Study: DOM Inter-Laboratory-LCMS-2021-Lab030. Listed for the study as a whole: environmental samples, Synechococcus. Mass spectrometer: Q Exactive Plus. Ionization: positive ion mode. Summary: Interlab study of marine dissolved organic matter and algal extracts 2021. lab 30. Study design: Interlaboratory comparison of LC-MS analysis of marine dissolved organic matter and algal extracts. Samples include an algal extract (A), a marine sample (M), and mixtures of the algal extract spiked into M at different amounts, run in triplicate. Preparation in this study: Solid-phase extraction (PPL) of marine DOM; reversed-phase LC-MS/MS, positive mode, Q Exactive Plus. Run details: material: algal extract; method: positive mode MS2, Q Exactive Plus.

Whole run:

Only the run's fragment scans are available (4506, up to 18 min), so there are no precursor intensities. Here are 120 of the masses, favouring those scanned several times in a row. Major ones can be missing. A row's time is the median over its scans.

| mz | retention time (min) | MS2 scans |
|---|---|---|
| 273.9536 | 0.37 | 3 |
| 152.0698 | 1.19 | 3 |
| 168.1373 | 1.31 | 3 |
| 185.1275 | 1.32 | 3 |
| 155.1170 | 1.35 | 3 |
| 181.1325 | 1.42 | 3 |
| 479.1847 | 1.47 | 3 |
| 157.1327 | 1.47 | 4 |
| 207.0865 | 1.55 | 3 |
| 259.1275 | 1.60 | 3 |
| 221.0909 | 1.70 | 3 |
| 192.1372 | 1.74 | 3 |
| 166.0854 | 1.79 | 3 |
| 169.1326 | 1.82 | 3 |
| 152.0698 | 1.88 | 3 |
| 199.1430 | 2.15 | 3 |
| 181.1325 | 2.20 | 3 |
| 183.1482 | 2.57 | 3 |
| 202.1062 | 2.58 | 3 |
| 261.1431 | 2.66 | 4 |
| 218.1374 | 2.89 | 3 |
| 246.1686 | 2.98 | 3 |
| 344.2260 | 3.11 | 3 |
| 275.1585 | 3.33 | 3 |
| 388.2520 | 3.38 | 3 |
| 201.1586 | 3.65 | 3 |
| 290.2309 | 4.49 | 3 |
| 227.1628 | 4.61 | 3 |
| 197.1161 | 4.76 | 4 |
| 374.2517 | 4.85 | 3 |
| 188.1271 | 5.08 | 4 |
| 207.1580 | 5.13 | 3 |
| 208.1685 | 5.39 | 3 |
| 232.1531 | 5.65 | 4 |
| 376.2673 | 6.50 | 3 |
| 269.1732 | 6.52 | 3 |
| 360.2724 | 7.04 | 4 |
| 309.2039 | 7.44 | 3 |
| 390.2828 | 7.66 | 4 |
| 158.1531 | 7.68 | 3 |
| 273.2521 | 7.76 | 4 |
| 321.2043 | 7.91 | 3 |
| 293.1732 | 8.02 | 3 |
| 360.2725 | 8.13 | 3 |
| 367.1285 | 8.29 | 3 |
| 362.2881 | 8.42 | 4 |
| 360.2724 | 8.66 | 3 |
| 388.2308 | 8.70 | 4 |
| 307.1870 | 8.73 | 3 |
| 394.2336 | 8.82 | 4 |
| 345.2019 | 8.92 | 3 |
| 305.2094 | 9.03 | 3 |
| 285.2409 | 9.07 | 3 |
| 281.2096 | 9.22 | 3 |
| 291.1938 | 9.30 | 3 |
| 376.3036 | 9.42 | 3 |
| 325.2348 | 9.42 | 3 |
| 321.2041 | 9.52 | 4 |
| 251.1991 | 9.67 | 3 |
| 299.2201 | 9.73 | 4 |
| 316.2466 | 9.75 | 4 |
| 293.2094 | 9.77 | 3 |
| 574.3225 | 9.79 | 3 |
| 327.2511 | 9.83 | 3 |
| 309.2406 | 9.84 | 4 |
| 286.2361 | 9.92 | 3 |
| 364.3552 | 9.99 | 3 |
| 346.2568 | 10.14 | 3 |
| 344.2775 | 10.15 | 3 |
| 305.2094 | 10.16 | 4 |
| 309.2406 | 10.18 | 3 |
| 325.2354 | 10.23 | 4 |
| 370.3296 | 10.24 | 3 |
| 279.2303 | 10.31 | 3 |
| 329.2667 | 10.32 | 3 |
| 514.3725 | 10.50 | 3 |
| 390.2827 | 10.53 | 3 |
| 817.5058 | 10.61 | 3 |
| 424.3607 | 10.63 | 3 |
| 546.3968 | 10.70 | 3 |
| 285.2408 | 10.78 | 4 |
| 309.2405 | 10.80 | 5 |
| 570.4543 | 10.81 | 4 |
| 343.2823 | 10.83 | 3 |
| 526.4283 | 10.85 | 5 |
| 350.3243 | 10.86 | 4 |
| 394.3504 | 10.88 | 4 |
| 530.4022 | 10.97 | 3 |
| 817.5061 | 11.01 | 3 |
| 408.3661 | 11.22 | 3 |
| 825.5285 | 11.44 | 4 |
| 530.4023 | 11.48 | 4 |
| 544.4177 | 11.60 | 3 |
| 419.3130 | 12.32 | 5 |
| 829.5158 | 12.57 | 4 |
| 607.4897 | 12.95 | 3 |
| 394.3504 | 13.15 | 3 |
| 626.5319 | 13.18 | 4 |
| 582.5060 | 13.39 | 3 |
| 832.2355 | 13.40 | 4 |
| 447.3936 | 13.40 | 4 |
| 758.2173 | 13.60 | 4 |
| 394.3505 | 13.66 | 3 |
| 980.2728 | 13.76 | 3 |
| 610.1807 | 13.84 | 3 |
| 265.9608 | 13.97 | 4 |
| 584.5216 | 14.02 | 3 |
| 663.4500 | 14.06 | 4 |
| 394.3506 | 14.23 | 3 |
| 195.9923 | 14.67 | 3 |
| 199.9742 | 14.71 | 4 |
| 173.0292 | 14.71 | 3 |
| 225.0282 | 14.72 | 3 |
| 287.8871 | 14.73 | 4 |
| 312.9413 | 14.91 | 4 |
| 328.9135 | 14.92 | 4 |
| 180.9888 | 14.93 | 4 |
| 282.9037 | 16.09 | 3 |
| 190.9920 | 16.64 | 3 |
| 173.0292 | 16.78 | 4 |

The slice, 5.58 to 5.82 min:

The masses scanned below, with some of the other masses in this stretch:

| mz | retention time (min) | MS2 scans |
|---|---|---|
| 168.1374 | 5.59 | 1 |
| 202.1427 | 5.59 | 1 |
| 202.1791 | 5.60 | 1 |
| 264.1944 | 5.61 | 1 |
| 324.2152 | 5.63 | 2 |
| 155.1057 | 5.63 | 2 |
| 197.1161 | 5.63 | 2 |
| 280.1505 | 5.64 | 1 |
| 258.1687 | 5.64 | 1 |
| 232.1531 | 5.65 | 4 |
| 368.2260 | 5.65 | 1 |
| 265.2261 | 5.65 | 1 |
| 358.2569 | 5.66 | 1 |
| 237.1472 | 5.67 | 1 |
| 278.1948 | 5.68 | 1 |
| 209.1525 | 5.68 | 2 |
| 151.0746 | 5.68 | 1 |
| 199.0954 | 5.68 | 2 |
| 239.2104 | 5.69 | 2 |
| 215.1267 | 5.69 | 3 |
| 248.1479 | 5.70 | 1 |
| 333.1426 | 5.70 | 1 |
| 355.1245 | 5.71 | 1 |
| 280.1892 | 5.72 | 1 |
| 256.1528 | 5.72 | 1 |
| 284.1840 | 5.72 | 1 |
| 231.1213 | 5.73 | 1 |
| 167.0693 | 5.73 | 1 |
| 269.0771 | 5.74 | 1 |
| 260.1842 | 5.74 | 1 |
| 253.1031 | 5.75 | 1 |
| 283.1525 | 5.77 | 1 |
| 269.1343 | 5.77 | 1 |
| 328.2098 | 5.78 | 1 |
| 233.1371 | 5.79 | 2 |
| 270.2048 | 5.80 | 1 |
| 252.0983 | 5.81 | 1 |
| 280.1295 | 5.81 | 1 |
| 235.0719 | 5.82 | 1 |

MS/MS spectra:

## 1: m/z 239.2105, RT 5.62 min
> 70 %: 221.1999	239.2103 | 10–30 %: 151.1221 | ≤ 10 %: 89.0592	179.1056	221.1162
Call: C14H27N2O+; most likely C14H26N2O as [M+H]+. No structure assigned. Estimated probability 0.95.
Peaks: 151.1221 = C9H15N2+ loss of C5H12O | 221.1999 = C14H25N2+ loss of H2O | 239.2103 = precursor

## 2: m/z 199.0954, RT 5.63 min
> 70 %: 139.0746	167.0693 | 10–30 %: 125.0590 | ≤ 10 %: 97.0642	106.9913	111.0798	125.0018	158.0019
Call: C10H15O4+; most likely C10H14O4 as [M+H]+. No structure assigned. Estimated probability 0.88.
Peaks: 97.0642 = C6H9O+ | 125.0590 = C7H9O2+ loss of C3H6O2 | 139.0746 = C8H11O2+ loss of C2H4O2 | 167.0693 = C9H11O3+ loss of CH4O

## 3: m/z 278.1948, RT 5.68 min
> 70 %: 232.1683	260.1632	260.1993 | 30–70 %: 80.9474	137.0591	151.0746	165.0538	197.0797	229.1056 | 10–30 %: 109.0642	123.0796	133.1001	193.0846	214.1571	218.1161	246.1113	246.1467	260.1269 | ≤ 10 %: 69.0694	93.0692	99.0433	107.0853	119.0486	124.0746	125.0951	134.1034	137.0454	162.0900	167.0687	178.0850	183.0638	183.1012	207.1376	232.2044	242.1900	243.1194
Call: Tentative composition C13H28NO5+. Another ion of the same compound would help confirm this.

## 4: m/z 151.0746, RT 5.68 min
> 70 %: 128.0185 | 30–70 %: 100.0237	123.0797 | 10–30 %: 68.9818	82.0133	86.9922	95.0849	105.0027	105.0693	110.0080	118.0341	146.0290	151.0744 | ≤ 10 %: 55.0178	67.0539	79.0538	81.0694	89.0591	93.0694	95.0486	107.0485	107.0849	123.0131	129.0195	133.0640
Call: The ion is C9H11O2+. May be an in-source fragment. Some main peaks are unassigned, so the spectrum may be mixed.

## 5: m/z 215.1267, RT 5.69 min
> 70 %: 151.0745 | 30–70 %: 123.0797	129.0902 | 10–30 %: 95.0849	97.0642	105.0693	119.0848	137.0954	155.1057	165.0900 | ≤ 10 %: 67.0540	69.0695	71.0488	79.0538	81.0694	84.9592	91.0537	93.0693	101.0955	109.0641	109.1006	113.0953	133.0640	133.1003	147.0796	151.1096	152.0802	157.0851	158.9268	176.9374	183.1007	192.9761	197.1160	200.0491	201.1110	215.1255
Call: The ion is C11H19O4+. Estimated probability 1.00.
Peaks: 69.0695 = C5H9+ | 81.0694 = C6H9+ | 95.0849 = C7H11+ | 97.0642 = C6H9O+ | 101.0955 = C6H13O+ | 105.0693 = C8H9+ | 109.1006 = C8H13+ | 113.0953 = C7H13O+ | 119.0848 = C9H11+ | 123.0797 = C8H11O+ loss of C3H8O3 | 129.0902 = C7H13O2+ loss of C4H6O2 | 133.0640 = C9H9O+ | 133.1003 = C10H13+ | 137.0954 = C9H13O+ loss of C2H6O3 | 147.0796 = C10H11O+ | 151.0745 = C9H11O2+ | 155.1057 = C9H15O2+ loss of C2H4O2 | 165.0900 = C10H13O2+ | 183.1007 = C10H15O3+ loss of CH4O | 197.1160 = C11H17O3+ loss of H2O | 215.1255 = precursor

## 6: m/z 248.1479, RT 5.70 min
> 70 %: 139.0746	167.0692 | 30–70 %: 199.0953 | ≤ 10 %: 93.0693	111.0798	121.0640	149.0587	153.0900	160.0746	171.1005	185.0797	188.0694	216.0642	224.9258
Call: C11H22NO5+; most likely C11H18O5 as [M+NH4]+. No structure assigned. Estimated probability 0.99.
Peaks: 93.0693 = C7H9+ | 111.0798 = C7H11O+ | 121.0640 = C8H9O+ | 139.0746 = C8H11O2+ | 153.0900 = C9H13O2+ | 167.0692 = C9H11O3+ | 171.1005 = C9H15O3+ loss of C2H7NO2 | 185.0797 = C9H13O4+ | 199.0953 = C10H15O4+

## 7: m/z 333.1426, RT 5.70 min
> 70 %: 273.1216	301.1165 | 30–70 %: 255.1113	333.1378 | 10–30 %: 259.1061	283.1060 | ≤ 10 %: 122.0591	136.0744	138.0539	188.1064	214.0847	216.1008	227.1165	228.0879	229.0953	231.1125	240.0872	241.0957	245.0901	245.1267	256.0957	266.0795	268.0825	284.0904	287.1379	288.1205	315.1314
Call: C17H21N2O5+; most likely C17H20N2O5 as [M+H]+. No structure assigned. Estimated probability 0.87.
Peaks: 216.1008 = C13H14NO2+ | 227.1165 = C14H15N2O+ | 241.0957 = C14H13N2O2+ loss of C3H8O3 | 255.1113 = C15H15N2O2+ loss of C2H6O3 | 256.0957 = C15H14NO3+ loss of C2H7NO2 | 259.1061 = C14H15N2O3+ loss of C3H6O2 | 273.1216 = C15H17N2O3+ loss of C2H4O2 | 283.1060 = C16H15N2O3+ | 287.1379 = C16H19N2O3+ loss of CH2O2 | 288.1205 = C16H18NO4+ loss of CH3NO | 301.1165 = C16H17N2O4+ loss of CH4O | 315.1314 = C17H19N2O4+ loss of H2O

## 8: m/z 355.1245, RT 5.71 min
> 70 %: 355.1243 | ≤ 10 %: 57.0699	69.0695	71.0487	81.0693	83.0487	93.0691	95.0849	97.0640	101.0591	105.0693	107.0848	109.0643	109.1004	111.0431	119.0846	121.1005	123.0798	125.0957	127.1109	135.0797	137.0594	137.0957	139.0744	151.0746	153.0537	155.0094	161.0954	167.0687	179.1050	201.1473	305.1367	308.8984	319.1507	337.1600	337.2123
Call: Appears at about the same time as scan 7, and the two masses fit one molecule, C17H20N2O5, as [M+H]+ there and [M+Na]+ here. That would make the ion C17H20N2NaO5+.
Peaks: 57.0699 = C4H9+ | 69.0695 = C5H9+ | 71.0487 = C4H7O+ | 81.0693 = C6H9+ | 83.0487 = C5H7O+ | 93.0691 = C7H9+ | 95.0849 = C7H11+ | 97.0640 = C6H9O+ | 101.0591 = C5H9O2+ | 105.0693 = C8H9+ | 107.0848 = C8H11+ | 109.0643 = C7H9O+ | 109.1004 = C8H13+ | 111.0431 = C6H7O2+ | 119.0846 = C9H11+ | 121.1005 = C9H13+ | 123.0798 = C8H11O+ | 125.0957 = C8H13O+ | 127.1109 = C8H15O+ | 135.0797 = C9H11O+ | 137.0594 = C8H9O2+ | 137.0957 = C9H13O+ | 139.0744 = C8H11O2+ | 151.0746 = C9H11O2+ | 153.0537 = C8H9O3+ | 161.0954 = C11H13O+ | 167.0687 = C9H11O3+ | 179.1050 = C11H15O2+ | 355.1243 = precursor

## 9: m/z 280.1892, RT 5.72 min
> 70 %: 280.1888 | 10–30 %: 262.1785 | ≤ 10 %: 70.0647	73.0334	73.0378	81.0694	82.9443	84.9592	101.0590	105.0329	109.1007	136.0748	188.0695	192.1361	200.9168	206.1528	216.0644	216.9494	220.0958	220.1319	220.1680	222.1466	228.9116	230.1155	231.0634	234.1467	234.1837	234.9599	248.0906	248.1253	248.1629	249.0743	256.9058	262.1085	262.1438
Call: C16H26NO3+; most likely C16H25NO3 as [M+H]+. No structure assigned. Estimated probability 0.86.
Peaks: 220.1319 = C13H18NO2+ loss of C3H8O | 220.1680 = C14H22NO+ loss of C2H4O2 | 234.1837 = C15H24NO+ loss of CH2O2 | 248.1629 = C15H22NO2+ loss of CH4O | 262.1785 = C16H24NO2+ loss of H2O | 280.1888 = precursor

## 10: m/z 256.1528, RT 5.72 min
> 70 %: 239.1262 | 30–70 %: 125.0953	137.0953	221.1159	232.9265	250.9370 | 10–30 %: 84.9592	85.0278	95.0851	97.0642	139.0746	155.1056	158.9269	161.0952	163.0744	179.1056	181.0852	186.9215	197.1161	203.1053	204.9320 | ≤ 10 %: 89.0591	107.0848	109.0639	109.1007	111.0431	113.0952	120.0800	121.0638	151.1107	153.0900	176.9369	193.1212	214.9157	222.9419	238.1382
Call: C13H22NO4+; most likely C13H18O4 as [M+NH4]+. No structure assigned. Estimated probability 0.99.
Peaks: 85.0278 = C4H5O2+ | 89.0591 = C4H9O2+ | 95.0851 = C7H11+ | 97.0642 = C6H9O+ | 107.0848 = C8H11+ | 109.0639 = C7H9O+ | 109.1007 = C8H13+ | 111.0431 = C6H7O2+ | 113.0952 = C7H13O+ | 121.0638 = C8H9O+ | 125.0953 = C8H13O+ | 137.0953 = C9H13O+ | 139.0746 = C8H11O2+ | 151.1107 = C10H15O+ | 153.0900 = C9H13O2+ | 155.1056 = C9H15O2+ | 161.0952 = C11H13O+ | 163.0744 = C10H11O2+ | 179.1056 = C11H15O2+ loss of C2H7NO2 | 181.0852 = C10H13O3+ loss of C3H9NO | 193.1212 = C12H17O2+ loss of CH5NO2 | 197.1161 = C11H17O3+ loss of C2H5NO | 203.1053 = C13H15O2+ loss of 2 H2O + NH3 | 221.1159 = C13H17O3+ loss of H2O + NH3 | 239.1262 = C13H19O4+ loss of NH3

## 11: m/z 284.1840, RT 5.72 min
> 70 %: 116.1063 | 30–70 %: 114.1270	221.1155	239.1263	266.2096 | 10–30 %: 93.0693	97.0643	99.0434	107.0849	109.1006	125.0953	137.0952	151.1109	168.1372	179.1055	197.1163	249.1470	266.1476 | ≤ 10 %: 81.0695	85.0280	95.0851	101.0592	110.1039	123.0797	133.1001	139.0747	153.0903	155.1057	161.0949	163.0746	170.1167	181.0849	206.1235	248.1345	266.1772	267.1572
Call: The ion is C15H26NO4+. Estimated probability 1.00.
Peaks: 81.0695 = C6H9+ | 85.0280 = C4H5O2+ | 93.0693 = C7H9+ | 95.0851 = C7H11+ | 97.0643 = C6H9O+ | 99.0434 = C5H7O2+ | 101.0592 = C5H9O2+ | 107.0849 = C8H11+ | 109.1006 = C8H13+ | 123.0797 = C8H11O+ | 125.0953 = C8H13O+ | 133.1001 = C10H13+ | 137.0952 = C9H13O+ | 139.0747 = C8H11O2+ | 151.1109 = C10H15O+ | 153.0903 = C9H13O2+ | 155.1057 = C9H15O2+ | 168.1372 = C10H18NO+ | 170.1167 = C9H16NO2+ | 179.1055 = C11H15O2+ | 181.0849 = C10H13O3+ | 197.1163 = C11H17O3+ loss of C4H9NO | 221.1155 = C13H17O3+ | 239.1263 = C13H19O4+ loss of C2H7N | 249.1470 = C15H21O3+ loss of H2O + NH3 | 267.1572 = C15H23O4+ loss of NH3

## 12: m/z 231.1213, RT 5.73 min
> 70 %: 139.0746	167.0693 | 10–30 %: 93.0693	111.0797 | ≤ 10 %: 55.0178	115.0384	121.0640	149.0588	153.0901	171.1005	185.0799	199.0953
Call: Elutes with scan 6, and the two masses fit one molecule, C11H18O5, as [M+NH4]+ there and [M+H]+ here. That would make the ion C11H19O5+.
Ranked candidates for C11H18O5 [M+H]+: 18% dimethyl 4-oxononanedioate, COC(=O)CCCCC(=O)CCC(=O)OC | 82% not listed
Peaks: 93.0693 = C7H9+ | 111.0797 = C7H11O+ | 121.0640 = C8H9O+ | 139.0746 = C8H11O2+ loss of C3H8O3 | 153.0901 = C9H13O2+ loss of C2H6O3 | 167.0693 = C9H11O3+ | 171.1005 = C9H15O3+ loss of C2H4O2 | 199.0953 = C10H15O4+ loss of CH4O

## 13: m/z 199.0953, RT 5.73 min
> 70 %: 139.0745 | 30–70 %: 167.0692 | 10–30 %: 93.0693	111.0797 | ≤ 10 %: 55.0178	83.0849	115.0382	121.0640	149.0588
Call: The ion is C10H15O4+. Estimated probability 1.00.
Peaks: 55.0178 = C3H3O+ | 83.0849 = C6H11+ | 93.0693 = C7H9+ | 111.0797 = C7H11O+ loss of C3H4O3 | 121.0640 = C8H9O+ loss of C2H6O3 | 139.0745 = C8H11O2+ loss of C2H4O2 | 149.0588 = C9H9O2+ | 167.0692 = C9H11O3+ loss of CH4O

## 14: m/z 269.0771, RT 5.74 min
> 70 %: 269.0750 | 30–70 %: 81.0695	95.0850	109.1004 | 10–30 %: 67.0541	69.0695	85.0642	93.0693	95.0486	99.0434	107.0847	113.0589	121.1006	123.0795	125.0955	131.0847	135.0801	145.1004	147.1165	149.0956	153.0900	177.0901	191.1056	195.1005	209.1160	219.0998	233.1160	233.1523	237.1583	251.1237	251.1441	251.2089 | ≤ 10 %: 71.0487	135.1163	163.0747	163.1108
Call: Elutes with scan 6, and together they fit one molecule, C11H18O5, as [M+NH4]+ there and [M+K]+ here. That would make the ion C11H18KO5+.
Peaks: 67.0541 = C5H7+ | 69.0695 = C5H9+ | 71.0487 = C4H7O+ | 81.0695 = C6H9+ | 85.0642 = C5H9O+ | 93.0693 = C7H9+ | 95.0486 = C6H7O+ | 95.0850 = C7H11+ | 99.0434 = C5H7O2+ | 107.0847 = C8H11+ | 109.1004 = C8H13+ | 113.0589 = C6H9O2+ | 121.1006 = C9H13+ | 123.0795 = C8H11O+ | 125.0955 = C8H13O+ | 131.0847 = C10H11+ | 135.0801 = C9H11O+ | 135.1163 = C10H15+ | 145.1004 = C11H13+ | 149.0956 = C10H13O+ | 153.0900 = C9H13O2+ | 163.0747 = C10H11O2+ | 177.0901 = C11H13O2+ | 195.1005 = C11H15O3+ | 269.0750 = precursor

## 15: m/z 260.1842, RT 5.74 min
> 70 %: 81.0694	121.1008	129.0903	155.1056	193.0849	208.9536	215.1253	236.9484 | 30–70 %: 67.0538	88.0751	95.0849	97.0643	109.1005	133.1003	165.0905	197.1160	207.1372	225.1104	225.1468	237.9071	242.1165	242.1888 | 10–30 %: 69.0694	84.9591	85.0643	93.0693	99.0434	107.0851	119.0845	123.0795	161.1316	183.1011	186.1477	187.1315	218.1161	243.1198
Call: The ion is C13H26NO4+. Another ion of the same compound would help confirm this. Estimated probability 0.95.
Peaks: 67.0538 = C5H7+ | 69.0694 = C5H9+ | 81.0694 = C6H9+ | 85.0643 = C5H9O+ | 88.0751 = C4H10NO+ | 93.0693 = C7H9+ | 95.0849 = C7H11+ | 97.0643 = C6H9O+ | 99.0434 = C5H7O2+ | 107.0851 = C8H11+ | 109.1005 = C8H13+ | 119.0845 = C9H11+ | 121.1008 = C9H13+ | 123.0795 = C8H11O+ | 129.0903 = C7H13O2+ | 133.1003 = C10H13+ | 155.1056 = C9H15O2+ | 161.1316 = C12H17+ | 165.0905 = C10H13O2+ | 183.1011 = C10H15O3+ | 186.1477 = C10H20NO2+ loss of C3H6O2 | 187.1315 = C10H19O3+ loss of C3H7NO | 197.1160 = C11H17O3+ | 207.1372 = C13H19O2+ loss of 2 H2O + NH3 | 225.1468 = C13H21O3+ loss of H2O + NH3

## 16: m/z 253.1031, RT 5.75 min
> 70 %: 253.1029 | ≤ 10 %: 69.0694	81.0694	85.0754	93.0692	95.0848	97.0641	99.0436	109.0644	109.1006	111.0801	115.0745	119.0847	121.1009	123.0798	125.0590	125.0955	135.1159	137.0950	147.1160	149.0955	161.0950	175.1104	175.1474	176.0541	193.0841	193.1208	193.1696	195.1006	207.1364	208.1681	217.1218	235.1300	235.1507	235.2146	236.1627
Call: Comes out with scan 6, and the two masses fit one molecule, C11H18O5, as [M+NH4]+ there and [M+Na]+ here. So this ion is probably C11H18NaO5+.
Peaks: 69.0694 = C5H9+ | 81.0694 = C6H9+ | 93.0692 = C7H9+ | 95.0848 = C7H11+ | 97.0641 = C6H9O+ | 99.0436 = C5H7O2+ | 109.0644 = C7H9O+ | 109.1006 = C8H13+ | 111.0801 = C7H11O+ | 115.0745 = C6H11O2+ | 119.0847 = C9H11+ | 121.1009 = C9H13+ | 123.0798 = C8H11O+ | 125.0590 = C7H9O2+ | 125.0955 = C8H13O+ | 135.1159 = C10H15+ | 137.0950 = C9H13O+ | 149.0955 = C10H13O+ | 161.0950 = C11H13O+ | 193.0841 = C11H13O3+ | 195.1006 = C11H15O3+ | 253.1029 = precursor

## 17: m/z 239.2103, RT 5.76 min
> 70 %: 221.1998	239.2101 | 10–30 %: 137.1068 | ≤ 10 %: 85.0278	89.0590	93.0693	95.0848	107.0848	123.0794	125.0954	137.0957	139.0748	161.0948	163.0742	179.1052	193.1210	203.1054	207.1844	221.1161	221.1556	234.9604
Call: Tentative composition C14H27N2O+. Estimated probability 0.65.
Peaks: 125.0954 = C8H13O+ | 137.0957 = C9H13O+ | 137.1068 = C8H13N2+ | 207.1844 = C13H23N2+ loss of CH4O | 221.1998 = C14H25N2+ loss of H2O | 239.2101 = precursor

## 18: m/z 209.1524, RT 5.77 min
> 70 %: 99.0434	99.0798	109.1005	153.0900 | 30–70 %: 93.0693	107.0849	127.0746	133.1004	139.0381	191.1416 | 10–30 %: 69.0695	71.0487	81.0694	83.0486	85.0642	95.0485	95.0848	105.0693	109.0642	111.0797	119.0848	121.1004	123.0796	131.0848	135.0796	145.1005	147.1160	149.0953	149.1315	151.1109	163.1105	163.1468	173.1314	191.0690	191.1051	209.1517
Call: The ion is C13H21O2+. Estimated probability 1.00.
Peaks: 69.0695 = C5H9+ | 71.0487 = C4H7O+ | 81.0694 = C6H9+ | 83.0486 = C5H7O+ | 85.0642 = C5H9O+ | 93.0693 = C7H9+ | 95.0485 = C6H7O+ | 95.0848 = C7H11+ | 99.0434 = C5H7O2+ | 99.0798 = C6H11O+ | 105.0693 = C8H9+ | 107.0849 = C8H11+ | 109.0642 = C7H9O+ | 109.1005 = C8H13+ | 111.0797 = C7H11O+ loss of C6H10O | 119.0848 = C9H11+ loss of C4H10O2 | 121.1004 = C9H13+ loss of C4H8O2 | 123.0796 = C8H11O+ loss of C5H10O | 127.0746 = C7H11O2+ loss of C6H10 | 131.0848 = C10H11+ | 133.1004 = C10H13+ loss of C3H8O2 | 135.0796 = C9H11O+ loss of C4H10O | 145.1005 = C11H13+ | 147.1160 = C11H15+ loss of C2H6O2 | 149.0953 = C10H13O+ loss of C3H8O | 149.1315 = C11H17+ loss of C2H4O2 | 151.1109 = C10H15O+ loss of C3H6O | 153.0900 = C9H13O2+ loss of C4H8 | 163.1105 = C11H15O+ loss of C2H6O | 163.1468 = C12H19+ loss of CH2O2 | 173.1314 = C13H17+ loss of 2 H2O | 191.1416 = C13H19O+ loss of H2O | 209.1517 = precursor

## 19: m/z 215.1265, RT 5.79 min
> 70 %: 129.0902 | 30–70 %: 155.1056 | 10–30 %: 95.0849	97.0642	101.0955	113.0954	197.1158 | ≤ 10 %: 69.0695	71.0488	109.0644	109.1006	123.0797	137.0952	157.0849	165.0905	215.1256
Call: The ion is C11H19O4+. Estimated probability 0.99.
Peaks: 69.0695 = C5H9+ | 71.0488 = C4H7O+ | 95.0849 = C7H11+ | 97.0642 = C6H9O+ | 101.0955 = C6H13O+ | 109.0644 = C7H9O+ | 113.0954 = C7H13O+ | 129.0902 = C7H13O2+ loss of C4H6O2 | 137.0952 = C9H13O+ loss of C2H6O3 | 155.1056 = C9H15O2+ loss of C2H4O2 | 157.0849 = C8H13O3+ loss of C3H6O | 165.0905 = C10H13O2+ | 197.1158 = C11H17O3+ loss of H2O | 215.1256 = precursor

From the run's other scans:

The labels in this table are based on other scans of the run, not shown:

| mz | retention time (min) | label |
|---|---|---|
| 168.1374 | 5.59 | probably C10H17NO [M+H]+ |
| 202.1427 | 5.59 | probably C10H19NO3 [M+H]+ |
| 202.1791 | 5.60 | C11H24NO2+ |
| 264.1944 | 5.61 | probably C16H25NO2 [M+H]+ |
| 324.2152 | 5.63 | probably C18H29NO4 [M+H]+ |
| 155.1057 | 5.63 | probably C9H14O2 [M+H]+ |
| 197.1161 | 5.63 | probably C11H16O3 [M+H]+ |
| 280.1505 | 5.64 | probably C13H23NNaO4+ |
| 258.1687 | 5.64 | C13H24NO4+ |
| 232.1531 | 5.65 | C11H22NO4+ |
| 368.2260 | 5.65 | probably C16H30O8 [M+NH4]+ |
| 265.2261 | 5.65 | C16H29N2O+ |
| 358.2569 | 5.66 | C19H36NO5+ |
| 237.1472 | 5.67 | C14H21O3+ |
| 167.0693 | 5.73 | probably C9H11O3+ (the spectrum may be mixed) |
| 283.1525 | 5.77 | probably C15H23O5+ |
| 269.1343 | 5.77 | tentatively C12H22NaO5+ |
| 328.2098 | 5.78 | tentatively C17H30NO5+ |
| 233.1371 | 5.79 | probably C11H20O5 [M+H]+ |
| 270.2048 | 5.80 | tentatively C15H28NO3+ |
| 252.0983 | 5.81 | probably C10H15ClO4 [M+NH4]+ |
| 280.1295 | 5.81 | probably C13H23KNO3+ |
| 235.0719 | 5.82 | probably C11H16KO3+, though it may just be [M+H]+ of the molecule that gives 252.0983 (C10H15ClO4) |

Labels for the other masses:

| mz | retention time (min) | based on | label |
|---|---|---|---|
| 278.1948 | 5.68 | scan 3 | tentatively C13H28NO5+ |
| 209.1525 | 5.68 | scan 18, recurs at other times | C13H21O2+ (perhaps background, or a peak's tail) |
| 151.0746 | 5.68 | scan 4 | probably C9H11O2+ (the spectrum may be mixed) |
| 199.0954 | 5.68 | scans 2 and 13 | probably C10H14O4 [M+H]+ |
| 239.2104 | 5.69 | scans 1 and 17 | probably C14H26N2O [M+H]+ |
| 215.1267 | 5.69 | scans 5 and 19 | C11H19O4+ |
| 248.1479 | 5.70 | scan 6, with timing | probably [M+NH4]+ of the molecule that gives 231.1213 (C11H18O5) |
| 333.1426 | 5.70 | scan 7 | probably C17H20N2O5 [M+H]+ |
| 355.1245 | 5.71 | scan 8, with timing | probably [M+Na]+ of the molecule that gives 333.1426 (C17H20N2O5) |
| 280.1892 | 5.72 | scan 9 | probably C16H25NO3 [M+H]+ |
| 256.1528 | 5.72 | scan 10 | probably C13H18O4 [M+NH4]+ |
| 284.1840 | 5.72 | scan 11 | C15H26NO4+ |
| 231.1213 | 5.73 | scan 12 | probably C11H18O5 [M+H]+ |
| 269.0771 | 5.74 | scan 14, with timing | probably [M+K]+ of the molecule that gives 231.1213 (C11H18O5) |
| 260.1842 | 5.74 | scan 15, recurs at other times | probably C13H26NO4+ (perhaps background, or a peak's tail) |
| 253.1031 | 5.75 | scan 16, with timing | probably [M+Na]+ of the molecule that gives 231.1213 (C11H18O5) |

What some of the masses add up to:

- At 5.70 min, 2 masses probably come from one molecule, C17H20N2O5: 333.1426 [M+H]+ and 355.1245 [M+Na]+.
- At 5.73 min, 4 masses probably come from one molecule, C11H18O5: 231.1213 [M+H]+, 253.1031 [M+Na]+, 248.1479 [M+NH4]+ and 269.0771 [M+K]+.